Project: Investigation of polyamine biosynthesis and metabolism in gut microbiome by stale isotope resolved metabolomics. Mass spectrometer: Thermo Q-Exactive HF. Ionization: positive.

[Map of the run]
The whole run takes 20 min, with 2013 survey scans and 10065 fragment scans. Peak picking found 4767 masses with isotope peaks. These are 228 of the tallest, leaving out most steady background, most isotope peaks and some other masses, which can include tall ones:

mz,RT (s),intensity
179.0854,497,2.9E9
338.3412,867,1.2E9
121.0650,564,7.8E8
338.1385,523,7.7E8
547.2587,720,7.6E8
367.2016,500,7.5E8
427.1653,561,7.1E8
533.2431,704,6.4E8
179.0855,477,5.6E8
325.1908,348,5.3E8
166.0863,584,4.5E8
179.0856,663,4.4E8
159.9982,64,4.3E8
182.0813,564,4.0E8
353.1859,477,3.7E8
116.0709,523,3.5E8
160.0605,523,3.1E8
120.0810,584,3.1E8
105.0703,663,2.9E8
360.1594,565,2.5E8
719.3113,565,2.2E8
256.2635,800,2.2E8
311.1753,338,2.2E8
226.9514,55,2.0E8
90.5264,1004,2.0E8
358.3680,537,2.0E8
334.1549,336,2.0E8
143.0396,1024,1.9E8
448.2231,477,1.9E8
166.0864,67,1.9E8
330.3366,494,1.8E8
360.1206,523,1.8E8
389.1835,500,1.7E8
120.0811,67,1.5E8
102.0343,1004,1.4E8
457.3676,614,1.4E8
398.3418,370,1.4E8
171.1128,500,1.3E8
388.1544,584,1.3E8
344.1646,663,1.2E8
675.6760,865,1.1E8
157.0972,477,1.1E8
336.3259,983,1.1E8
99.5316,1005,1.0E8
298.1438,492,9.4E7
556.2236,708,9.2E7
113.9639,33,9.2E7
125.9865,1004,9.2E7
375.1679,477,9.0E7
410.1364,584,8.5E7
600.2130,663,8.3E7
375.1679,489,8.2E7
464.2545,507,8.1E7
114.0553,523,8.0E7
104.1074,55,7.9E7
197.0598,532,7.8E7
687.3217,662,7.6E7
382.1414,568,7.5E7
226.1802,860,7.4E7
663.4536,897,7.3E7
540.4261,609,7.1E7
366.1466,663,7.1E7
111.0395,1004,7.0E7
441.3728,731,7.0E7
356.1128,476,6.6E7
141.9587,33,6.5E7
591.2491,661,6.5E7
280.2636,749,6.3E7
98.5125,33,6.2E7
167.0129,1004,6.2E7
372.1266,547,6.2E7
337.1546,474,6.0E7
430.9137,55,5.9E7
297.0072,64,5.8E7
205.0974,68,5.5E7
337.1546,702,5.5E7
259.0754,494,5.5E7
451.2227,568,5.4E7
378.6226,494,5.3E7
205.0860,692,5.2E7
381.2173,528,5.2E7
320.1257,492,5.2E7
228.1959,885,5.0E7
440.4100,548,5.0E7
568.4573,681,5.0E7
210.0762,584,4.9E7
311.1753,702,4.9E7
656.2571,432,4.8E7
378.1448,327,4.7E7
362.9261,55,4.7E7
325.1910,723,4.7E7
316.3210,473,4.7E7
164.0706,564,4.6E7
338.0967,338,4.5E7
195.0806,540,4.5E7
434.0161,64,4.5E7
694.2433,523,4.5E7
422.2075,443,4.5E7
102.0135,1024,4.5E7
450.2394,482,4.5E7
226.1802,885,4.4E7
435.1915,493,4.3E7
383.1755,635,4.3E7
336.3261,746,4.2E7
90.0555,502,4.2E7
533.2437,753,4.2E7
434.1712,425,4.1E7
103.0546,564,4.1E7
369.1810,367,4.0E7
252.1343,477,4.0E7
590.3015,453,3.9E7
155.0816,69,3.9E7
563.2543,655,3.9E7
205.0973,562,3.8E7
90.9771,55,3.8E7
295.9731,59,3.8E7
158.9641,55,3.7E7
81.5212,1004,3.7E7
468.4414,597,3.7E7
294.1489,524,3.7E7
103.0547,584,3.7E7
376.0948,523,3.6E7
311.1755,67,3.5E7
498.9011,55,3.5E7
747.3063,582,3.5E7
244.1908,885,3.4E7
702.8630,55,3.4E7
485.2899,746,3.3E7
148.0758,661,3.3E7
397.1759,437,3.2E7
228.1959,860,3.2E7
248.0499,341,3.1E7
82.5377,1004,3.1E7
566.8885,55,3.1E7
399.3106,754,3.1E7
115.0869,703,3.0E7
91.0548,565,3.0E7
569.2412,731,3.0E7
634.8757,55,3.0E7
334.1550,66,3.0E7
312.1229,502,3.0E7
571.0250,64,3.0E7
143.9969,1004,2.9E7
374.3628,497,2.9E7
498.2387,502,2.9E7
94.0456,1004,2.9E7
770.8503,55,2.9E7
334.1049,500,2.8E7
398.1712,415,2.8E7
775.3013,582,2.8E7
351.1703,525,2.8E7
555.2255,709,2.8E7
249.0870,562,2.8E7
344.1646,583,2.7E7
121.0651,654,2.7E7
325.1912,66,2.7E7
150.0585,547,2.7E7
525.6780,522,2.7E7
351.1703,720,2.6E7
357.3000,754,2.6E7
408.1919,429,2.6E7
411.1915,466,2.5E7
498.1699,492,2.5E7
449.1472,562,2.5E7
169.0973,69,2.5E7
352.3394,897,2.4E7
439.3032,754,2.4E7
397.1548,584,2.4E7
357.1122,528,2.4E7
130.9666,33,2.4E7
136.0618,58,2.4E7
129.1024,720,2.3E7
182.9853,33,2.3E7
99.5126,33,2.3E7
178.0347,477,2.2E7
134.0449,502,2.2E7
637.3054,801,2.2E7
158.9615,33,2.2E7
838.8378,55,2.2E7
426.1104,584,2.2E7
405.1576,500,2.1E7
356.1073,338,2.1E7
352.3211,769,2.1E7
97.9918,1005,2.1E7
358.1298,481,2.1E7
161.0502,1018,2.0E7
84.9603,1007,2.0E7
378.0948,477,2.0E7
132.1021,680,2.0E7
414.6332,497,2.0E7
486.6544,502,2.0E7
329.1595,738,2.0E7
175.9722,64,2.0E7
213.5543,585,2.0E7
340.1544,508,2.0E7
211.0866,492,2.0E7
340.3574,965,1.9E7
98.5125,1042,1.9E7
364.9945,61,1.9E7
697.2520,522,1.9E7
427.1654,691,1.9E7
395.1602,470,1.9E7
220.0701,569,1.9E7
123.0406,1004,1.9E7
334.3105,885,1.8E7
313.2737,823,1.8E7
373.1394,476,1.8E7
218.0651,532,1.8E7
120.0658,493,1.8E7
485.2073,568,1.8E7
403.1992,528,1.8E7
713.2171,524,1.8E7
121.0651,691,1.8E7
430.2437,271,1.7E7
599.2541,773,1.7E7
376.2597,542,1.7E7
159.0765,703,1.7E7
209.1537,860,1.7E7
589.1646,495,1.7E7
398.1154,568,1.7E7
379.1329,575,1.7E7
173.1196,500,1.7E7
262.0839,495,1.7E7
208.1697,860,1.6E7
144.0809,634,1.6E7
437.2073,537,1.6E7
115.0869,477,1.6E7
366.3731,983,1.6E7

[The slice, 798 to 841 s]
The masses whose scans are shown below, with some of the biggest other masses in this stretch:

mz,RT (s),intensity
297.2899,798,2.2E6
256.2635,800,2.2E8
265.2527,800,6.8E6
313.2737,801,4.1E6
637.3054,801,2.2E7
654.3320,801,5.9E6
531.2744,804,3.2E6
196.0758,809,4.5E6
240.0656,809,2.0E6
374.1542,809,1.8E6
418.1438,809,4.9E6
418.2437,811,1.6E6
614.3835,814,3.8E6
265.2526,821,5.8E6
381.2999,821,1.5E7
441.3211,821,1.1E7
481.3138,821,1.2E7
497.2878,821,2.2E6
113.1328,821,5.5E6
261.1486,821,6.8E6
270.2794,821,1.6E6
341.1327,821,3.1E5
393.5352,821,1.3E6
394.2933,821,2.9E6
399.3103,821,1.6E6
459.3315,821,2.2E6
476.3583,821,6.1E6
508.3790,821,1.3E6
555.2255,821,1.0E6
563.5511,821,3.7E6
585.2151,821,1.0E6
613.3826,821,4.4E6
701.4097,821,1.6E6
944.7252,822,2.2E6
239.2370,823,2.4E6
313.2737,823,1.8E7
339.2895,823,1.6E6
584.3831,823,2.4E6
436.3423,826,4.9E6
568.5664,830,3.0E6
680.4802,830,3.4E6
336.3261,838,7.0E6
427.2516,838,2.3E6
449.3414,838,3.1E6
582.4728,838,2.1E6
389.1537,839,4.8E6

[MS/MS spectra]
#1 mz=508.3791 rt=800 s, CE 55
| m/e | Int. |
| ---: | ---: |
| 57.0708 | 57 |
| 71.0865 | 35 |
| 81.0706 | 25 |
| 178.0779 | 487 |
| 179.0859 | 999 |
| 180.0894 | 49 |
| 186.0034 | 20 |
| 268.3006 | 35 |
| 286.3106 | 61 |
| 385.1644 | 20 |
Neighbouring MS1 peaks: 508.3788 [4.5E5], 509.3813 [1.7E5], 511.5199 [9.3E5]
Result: Best ion formula, uncertain: C33H50NO3+.
Peak formulas, by exact mass: 57.0708 C4H9+; 178.0779 C14H10+•; 179.0859 C14H11+

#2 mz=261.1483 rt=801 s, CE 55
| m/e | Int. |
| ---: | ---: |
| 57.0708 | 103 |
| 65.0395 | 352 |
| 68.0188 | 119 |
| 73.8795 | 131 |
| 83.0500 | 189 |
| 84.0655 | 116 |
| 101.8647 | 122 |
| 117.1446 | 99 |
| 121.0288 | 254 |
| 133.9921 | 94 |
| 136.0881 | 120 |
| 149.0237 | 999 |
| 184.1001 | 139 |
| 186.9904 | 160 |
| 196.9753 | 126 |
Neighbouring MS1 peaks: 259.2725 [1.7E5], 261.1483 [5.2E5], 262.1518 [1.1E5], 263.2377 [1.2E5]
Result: Composition C16H21O3+; not identified further. Class: Benzene and substituted derivatives.
Peak formulas, by exact mass: 57.0708 C4H9+; 65.0395 C5H5+; 83.0500 C5H7O+; 121.0288 C7H5O2+; 136.0881 C9H12O+•; 149.0237 C8H5O3+

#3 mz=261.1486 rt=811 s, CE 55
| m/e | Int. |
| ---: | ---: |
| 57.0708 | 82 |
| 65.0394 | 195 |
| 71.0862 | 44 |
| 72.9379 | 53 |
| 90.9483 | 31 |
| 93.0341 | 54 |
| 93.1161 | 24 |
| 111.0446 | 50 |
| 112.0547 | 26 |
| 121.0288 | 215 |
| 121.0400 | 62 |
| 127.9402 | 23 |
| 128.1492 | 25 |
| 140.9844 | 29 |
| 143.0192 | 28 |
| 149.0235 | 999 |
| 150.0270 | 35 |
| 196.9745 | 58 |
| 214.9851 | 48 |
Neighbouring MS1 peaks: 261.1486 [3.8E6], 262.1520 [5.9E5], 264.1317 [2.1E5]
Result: Composition C16H21O3+; not identified further. Class: Benzene and substituted derivatives.
Peak formulas, by exact mass: 57.0708 C4H9+; 65.0394 C5H5+; 71.0862 C5H11+; 93.0341 C6H5O+; 111.0446 C6H7O2+; 121.0288 C7H5O2+; 149.0235 C8H5O3+

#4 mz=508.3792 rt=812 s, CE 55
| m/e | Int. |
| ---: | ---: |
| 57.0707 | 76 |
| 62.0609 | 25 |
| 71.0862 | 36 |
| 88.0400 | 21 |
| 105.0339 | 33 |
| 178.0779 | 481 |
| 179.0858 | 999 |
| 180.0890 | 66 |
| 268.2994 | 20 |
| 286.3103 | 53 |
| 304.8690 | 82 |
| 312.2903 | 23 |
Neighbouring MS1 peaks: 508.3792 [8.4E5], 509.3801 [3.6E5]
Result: Best ion formula, uncertain: C33H50NO3+.
Peak formulas, by exact mass: 57.0707 C4H9+; 178.0779 C14H10+•; 179.0858 C14H11+

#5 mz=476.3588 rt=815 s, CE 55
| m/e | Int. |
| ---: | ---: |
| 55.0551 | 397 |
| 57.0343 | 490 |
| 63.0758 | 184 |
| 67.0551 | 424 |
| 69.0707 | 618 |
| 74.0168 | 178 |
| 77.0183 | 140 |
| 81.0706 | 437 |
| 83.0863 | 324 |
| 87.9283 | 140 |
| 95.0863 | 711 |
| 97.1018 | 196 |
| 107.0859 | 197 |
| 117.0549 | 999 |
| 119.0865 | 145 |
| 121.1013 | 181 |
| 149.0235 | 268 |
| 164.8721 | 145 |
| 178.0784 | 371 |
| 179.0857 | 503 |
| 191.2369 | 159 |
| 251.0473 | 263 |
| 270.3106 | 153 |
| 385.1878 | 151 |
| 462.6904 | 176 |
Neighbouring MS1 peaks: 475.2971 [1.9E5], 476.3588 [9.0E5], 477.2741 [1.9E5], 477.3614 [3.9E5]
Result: Likely formula C25H46O7 ([M+NH4]+, ion C25H50NO7+).
Peak formulas, by exact mass: 55.0551 C4H7+; 57.0343 C3H5O+; 67.0551 C5H7+; 69.0707 C5H9+; 81.0706 C6H9+; 83.0863 C6H11+; 95.0863 C7H11+; 97.1018 C7H13+; 107.0859 C8H11+; 117.0549 C5H9O3+; 119.0865 C9H11+; 121.1013 C9H13+; 149.0235 C8H5O3+; 178.0784 C14H10+•; 179.0857 C14H11+

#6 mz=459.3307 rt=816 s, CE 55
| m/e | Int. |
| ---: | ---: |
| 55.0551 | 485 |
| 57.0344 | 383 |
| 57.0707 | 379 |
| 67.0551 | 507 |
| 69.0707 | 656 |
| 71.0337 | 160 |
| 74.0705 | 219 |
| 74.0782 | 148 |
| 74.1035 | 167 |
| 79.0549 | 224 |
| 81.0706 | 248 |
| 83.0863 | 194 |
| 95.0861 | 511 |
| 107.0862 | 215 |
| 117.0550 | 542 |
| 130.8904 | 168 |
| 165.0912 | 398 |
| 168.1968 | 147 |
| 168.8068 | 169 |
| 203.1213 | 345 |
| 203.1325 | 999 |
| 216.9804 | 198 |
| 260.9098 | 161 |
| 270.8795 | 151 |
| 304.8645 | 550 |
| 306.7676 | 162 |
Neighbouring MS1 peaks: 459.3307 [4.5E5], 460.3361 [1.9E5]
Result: Comes out with scan 5, and the two masses fit one molecule, C25H46O7, as [M+NH4]+ there and [M+H]+ here. Without that clue: Fragments with one fitting formula: 117.0550 C5H9O3+, 107.0862 C8H11+, 95.0861 C7H11+, 83.0863 C6H11+, 81.0706 C6H9+, 79.0549 C6H7+.

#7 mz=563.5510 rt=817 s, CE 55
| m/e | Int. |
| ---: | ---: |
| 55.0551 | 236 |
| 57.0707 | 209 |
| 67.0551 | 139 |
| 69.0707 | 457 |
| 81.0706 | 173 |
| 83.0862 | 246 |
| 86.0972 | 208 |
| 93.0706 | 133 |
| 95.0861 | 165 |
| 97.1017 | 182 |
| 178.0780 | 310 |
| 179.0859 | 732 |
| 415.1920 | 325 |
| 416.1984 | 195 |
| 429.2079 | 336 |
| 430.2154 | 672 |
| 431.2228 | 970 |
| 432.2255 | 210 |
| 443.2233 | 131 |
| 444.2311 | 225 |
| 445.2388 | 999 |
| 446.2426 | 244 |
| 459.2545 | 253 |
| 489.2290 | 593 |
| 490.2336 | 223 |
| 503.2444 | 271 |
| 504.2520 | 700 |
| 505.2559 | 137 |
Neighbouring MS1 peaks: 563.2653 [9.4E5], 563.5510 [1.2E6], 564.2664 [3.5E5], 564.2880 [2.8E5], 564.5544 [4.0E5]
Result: Best ion formula, uncertain: C36H71N2O2+. This scan alone may not settle the call. Much of the strong signal is not assigned to this ion. The spectrum may be mixed.

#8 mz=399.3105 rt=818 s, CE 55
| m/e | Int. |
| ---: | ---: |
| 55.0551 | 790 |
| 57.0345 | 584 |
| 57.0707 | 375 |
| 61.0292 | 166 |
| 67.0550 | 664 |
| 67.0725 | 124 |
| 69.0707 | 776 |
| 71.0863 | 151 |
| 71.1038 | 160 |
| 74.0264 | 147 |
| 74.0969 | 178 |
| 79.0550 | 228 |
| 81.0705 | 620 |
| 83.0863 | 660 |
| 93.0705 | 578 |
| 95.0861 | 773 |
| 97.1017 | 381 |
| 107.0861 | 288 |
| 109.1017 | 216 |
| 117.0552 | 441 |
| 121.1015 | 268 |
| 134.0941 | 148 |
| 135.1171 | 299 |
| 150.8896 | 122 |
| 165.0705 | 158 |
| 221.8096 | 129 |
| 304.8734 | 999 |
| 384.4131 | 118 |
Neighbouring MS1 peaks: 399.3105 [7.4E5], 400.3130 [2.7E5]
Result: Composition C23H43O5+; not identified further. Class: Glycerolipids.
Peak formulas, by exact mass: 55.0551 C4H7+; 57.0345 C3H5O+; 57.0707 C4H9+; 61.0292 C2H5O2+; 67.0550 C5H7+; 69.0707 C5H9+; 71.0863 C5H11+; 79.0550 C6H7+; 81.0705 C6H9+; 83.0863 C6H11+; 93.0705 C7H9+; 95.0861 C7H11+; 97.1017 C7H13+; 107.0861 C8H11+; 109.1017 C8H13+; 117.0552 C5H9O3+; 121.1015 C9H13+; 135.1171 C10H15+

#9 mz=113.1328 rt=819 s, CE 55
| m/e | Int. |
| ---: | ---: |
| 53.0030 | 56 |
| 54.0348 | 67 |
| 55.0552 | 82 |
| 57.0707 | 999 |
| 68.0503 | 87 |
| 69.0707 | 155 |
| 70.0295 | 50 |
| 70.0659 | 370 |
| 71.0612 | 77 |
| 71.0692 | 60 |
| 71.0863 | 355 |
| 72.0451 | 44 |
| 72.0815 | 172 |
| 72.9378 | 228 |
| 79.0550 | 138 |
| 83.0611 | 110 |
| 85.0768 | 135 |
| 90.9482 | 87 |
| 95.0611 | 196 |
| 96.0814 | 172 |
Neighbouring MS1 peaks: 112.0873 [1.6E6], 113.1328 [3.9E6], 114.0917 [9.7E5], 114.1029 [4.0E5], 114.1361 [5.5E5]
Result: Possibly a dimer of the ion at 57.0707. Neutral losses: C3H6 to 71.0863, C4H8 to 57.0707. Fragments with one fitting formula: 71.0863 C5H11+.

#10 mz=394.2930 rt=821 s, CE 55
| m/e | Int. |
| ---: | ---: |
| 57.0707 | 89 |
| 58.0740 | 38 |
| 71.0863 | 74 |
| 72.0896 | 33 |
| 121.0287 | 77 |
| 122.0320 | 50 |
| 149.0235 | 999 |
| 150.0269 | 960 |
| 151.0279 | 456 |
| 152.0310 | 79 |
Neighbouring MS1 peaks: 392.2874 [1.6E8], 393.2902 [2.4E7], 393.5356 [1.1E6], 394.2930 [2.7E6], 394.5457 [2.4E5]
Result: Fragments with one fitting formula: 149.0235 C8H5O3+, 71.0863 C5H11+. Commonly read as 149.0235 (phthalate), though other structures fit.

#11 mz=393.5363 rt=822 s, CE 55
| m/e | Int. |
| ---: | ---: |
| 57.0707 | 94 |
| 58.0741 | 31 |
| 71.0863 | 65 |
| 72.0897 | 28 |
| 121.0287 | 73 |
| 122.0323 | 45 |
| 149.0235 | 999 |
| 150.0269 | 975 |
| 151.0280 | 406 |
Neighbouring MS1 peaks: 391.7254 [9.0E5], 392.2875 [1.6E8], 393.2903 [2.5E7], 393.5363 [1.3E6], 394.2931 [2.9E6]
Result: Fragments with one fitting formula: 149.0235 C8H5O3+, 71.0863 C5H11+. Commonly read as 149.0235 (phthalate), though other structures fit. The spectrum may be mixed.

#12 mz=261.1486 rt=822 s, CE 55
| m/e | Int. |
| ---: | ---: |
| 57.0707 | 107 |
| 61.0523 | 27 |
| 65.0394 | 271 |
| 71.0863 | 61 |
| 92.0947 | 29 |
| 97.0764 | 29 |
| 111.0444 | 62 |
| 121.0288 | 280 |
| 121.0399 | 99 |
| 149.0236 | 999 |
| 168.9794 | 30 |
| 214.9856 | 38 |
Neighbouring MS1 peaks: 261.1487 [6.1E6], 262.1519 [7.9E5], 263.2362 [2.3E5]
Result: Composition C16H21O3+; not identified further. Class: Benzene and substituted derivatives.
Peak formulas, by exact mass: 57.0707 C4H9+; 65.0394 C5H5+; 71.0863 C5H11+; 111.0444 C6H7O2+; 121.0288 C7H5O2+; 149.0236 C8H5O3+

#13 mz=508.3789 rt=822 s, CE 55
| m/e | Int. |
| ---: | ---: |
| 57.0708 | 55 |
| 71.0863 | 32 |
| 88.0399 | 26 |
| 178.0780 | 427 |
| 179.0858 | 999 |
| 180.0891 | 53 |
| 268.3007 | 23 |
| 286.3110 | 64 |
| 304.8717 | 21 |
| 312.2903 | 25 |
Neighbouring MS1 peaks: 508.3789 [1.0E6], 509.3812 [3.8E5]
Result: Best ion formula, uncertain: C33H50NO3+.
Peak formulas, by exact mass: 57.0708 C4H9+; 178.0780 C14H10+•; 179.0858 C14H11+; 286.3110 C18H40NO+

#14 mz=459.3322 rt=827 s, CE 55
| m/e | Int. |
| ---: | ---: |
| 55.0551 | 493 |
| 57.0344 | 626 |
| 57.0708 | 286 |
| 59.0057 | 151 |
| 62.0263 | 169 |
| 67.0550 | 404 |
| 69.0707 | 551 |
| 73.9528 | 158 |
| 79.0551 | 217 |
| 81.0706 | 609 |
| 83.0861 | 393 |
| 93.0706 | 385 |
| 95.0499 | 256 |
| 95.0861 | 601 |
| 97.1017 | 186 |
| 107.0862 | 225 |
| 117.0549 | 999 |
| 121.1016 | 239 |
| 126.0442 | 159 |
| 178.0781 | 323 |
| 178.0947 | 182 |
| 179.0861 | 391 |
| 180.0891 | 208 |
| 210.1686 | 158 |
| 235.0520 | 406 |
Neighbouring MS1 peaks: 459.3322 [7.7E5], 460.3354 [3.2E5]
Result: Elutes with scan 5, and together they fit one molecule, C25H46O7, as [M+NH4]+ there and [M+H]+ here. The ion is then C25H47O7+.
Peak formulas, by exact mass: 55.0551 C4H7+; 57.0344 C3H5O+; 57.0708 C4H9+; 67.0550 C5H7+; 69.0707 C5H9+; 79.0551 C6H7+; 81.0706 C6H9+; 83.0861 C6H11+; 93.0706 C7H9+; 95.0499 C6H7O+; 95.0861 C7H11+; 97.1017 C7H13+; 107.0862 C8H11+; 117.0549 C5H9O3+; 121.1016 C9H13+; 178.0781 C14H10+•; 179.0861 C14H11+

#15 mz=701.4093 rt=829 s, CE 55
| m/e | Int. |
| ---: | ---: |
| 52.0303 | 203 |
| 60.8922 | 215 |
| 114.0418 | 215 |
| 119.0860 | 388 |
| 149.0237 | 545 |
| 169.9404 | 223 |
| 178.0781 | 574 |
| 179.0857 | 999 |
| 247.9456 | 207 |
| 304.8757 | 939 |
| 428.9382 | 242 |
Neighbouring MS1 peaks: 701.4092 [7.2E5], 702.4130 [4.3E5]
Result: Best ion formula, uncertain: C42H63KO4P+. Another ion of the same compound would help confirm this.

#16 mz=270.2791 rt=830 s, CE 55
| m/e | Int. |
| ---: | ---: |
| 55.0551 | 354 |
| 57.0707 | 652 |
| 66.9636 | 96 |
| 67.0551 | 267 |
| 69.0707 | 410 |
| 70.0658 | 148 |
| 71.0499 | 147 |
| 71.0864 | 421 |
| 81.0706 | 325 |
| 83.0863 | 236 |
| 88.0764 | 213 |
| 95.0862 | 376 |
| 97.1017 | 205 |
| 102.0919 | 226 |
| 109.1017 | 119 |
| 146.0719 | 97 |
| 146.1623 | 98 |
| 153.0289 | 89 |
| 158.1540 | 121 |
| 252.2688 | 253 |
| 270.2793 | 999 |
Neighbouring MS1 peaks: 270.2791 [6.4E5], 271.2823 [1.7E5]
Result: Likely formula C17H35NO ([M+H]+, ion C17H36NO+).
Peak formulas, by exact mass: 55.0551 C4H7+; 57.0707 C4H9+; 67.0551 C5H7+; 69.0707 C5H9+; 70.0658 C4H8N+; 71.0499 C4H7O+; 71.0864 C5H11+; 81.0706 C6H9+; 83.0863 C6H11+; 88.0764 C4H10NO+; 95.0862 C7H11+; 97.1017 C7H13+; 102.0919 C5H12NO+; 109.1017 C8H13+; 158.1540 C9H20NO+; 252.2688 C17H34N+ (loss of H2O); 270.2793 C17H36NO+ (precursor)
Ranked candidates for C17H35NO [M+H]+: 1-deoxymethyl-3-dehydrosphinganine, CCCCCCCCCCCCCCCC(=O)CN: 25%; not listed: 75%

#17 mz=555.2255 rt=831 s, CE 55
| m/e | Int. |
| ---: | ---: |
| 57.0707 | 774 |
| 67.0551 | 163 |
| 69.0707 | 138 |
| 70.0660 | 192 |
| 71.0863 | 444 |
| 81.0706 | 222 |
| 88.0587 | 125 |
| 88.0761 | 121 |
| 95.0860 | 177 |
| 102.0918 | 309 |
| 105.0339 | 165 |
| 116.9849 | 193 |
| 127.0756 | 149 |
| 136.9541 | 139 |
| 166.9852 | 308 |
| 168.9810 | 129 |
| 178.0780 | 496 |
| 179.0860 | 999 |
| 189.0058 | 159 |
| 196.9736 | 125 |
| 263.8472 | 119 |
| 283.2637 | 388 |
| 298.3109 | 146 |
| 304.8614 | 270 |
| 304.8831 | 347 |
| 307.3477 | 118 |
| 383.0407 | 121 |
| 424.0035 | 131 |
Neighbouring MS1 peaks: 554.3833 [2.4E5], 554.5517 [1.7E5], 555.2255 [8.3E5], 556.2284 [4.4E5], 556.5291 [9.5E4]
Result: Likely formula C34H32N2O4 ([M+Na]+, ion C34H32N2NaO4+). Another ion of the same compound would help confirm this.
Peak formulas, by exact mass: 57.0707 C4H9+; 67.0551 C5H7+; 69.0707 C5H9+; 70.0660 C4H8N+; 71.0863 C5H11+; 81.0706 C6H9+; 88.0761 C4H10NO+; 95.0860 C7H11+; 102.0918 C5H12NO+; 105.0339 C7H5O+; 127.0756 C7H11O2+; 178.0780 C14H10+•; 179.0860 C14H11+

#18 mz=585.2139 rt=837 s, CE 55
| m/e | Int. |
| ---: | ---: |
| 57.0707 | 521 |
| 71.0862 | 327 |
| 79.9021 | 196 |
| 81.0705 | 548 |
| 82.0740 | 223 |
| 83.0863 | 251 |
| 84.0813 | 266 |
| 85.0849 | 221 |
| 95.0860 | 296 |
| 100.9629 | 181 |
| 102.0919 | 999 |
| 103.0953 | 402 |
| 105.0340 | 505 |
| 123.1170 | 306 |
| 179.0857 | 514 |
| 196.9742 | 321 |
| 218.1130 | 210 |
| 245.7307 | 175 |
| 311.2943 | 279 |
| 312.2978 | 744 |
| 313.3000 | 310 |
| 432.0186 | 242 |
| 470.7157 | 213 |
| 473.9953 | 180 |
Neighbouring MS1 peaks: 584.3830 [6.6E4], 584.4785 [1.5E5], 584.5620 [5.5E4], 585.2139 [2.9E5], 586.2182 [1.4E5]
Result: [M+H]+ of C35H28N4O5; best candidate, uncertain: Stauprimide, COC1C(N(C)C(=O)c2ccccc2)CC2OC1(C)n1c3ccccc3c3c4c(c5c6ccccc6n2c5c31)C(=O)NC4=O.
Peak formulas, by exact mass: 57.0707 C4H9+; 71.0862 C5H11+; 81.0705 C6H9+; 83.0863 C6H11+; 84.0813 C5H10N+; 95.0860 C7H11+; 102.0919 C5H12NO+; 105.0340 C7H5O+; 123.1170 C9H15+; 179.0857 C14H11+

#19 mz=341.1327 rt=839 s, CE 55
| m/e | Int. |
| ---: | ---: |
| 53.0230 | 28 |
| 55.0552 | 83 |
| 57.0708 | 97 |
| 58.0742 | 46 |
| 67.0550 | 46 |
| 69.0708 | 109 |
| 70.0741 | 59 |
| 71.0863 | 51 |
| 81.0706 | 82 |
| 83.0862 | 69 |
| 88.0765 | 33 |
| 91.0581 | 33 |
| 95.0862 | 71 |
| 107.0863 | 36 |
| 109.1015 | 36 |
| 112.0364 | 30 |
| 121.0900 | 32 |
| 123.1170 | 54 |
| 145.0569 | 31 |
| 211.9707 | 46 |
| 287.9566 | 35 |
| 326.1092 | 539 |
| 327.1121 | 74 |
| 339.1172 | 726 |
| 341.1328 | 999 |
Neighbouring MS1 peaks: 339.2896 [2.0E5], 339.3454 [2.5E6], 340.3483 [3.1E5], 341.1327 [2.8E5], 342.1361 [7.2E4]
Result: Fragments with one fitting formula: 123.1170 C9H15+, 95.0862 C7H11+, 83.0862 C6H11+, 81.0706 C6H9+, 71.0863 C5H11+, 67.0550 C5H7+. The spectrum may be mixed.

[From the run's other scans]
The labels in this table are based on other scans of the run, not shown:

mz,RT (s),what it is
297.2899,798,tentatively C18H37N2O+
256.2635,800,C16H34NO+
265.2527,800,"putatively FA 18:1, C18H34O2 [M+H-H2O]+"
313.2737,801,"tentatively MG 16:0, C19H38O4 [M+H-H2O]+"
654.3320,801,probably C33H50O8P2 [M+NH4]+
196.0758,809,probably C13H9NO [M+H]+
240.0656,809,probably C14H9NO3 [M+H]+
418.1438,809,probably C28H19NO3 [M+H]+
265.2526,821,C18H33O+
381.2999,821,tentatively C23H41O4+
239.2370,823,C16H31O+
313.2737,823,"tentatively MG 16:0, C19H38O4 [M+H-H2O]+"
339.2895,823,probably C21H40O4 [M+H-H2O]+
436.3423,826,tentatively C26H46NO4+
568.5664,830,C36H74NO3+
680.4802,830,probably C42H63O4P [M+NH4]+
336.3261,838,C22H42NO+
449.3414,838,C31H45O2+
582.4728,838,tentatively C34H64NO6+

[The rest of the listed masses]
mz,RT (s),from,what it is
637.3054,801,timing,probably [M+H]+ of the molecule that gives 654.3320 (C33H50O8P2)
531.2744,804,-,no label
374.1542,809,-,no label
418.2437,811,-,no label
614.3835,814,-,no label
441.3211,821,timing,probably [M+H-H2O]+ of the molecule that gives 476.3583 (C25H46O7)
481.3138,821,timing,probably [M+Na]+ of the molecule that gives 476.3583 (C25H46O7)
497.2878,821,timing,probably [M+K]+ of the molecule that gives 476.3583 (C25H46O7)
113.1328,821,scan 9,no label
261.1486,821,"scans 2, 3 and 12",C16H21O3+
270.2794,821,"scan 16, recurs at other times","probably C17H35NO [M+H]+ (perhaps background, or a peak's tail)"
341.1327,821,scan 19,no label
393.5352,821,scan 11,no label
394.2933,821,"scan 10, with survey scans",probably an isotope peak of 391.2840
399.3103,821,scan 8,C23H43O5+
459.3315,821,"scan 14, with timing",probably [M+H]+ of the molecule that gives 476.3583 (C25H46O7)
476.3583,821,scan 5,probably C25H46O7 [M+NH4]+
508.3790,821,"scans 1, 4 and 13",tentatively C33H50NO3+
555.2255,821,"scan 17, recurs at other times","probably C34H32N2O4 [M+Na]+ (perhaps background, or a peak's tail)"
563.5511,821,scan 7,tentatively C36H71N2O2+ (the spectrum may be mixed)
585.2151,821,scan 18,"tentatively Stauprimide, C35H28N4O5 [M+H]+"
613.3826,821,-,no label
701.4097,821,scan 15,tentatively C42H63KO4P+
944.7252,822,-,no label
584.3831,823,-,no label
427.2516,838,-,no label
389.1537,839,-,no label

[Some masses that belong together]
- At 801 s, 2 masses probably come from one molecule, C33H50O8P2: 654.3320 [M+NH4]+ and 637.3054 [M+H]+.
- At 821 s, 5 masses probably come from one molecule, C25H46O7: 476.3583 [M+NH4]+, 459.3315 [M+H]+, 481.3138 [M+Na]+, 497.2878 [M+K]+ and 441.3211 [M+H-H2O]+.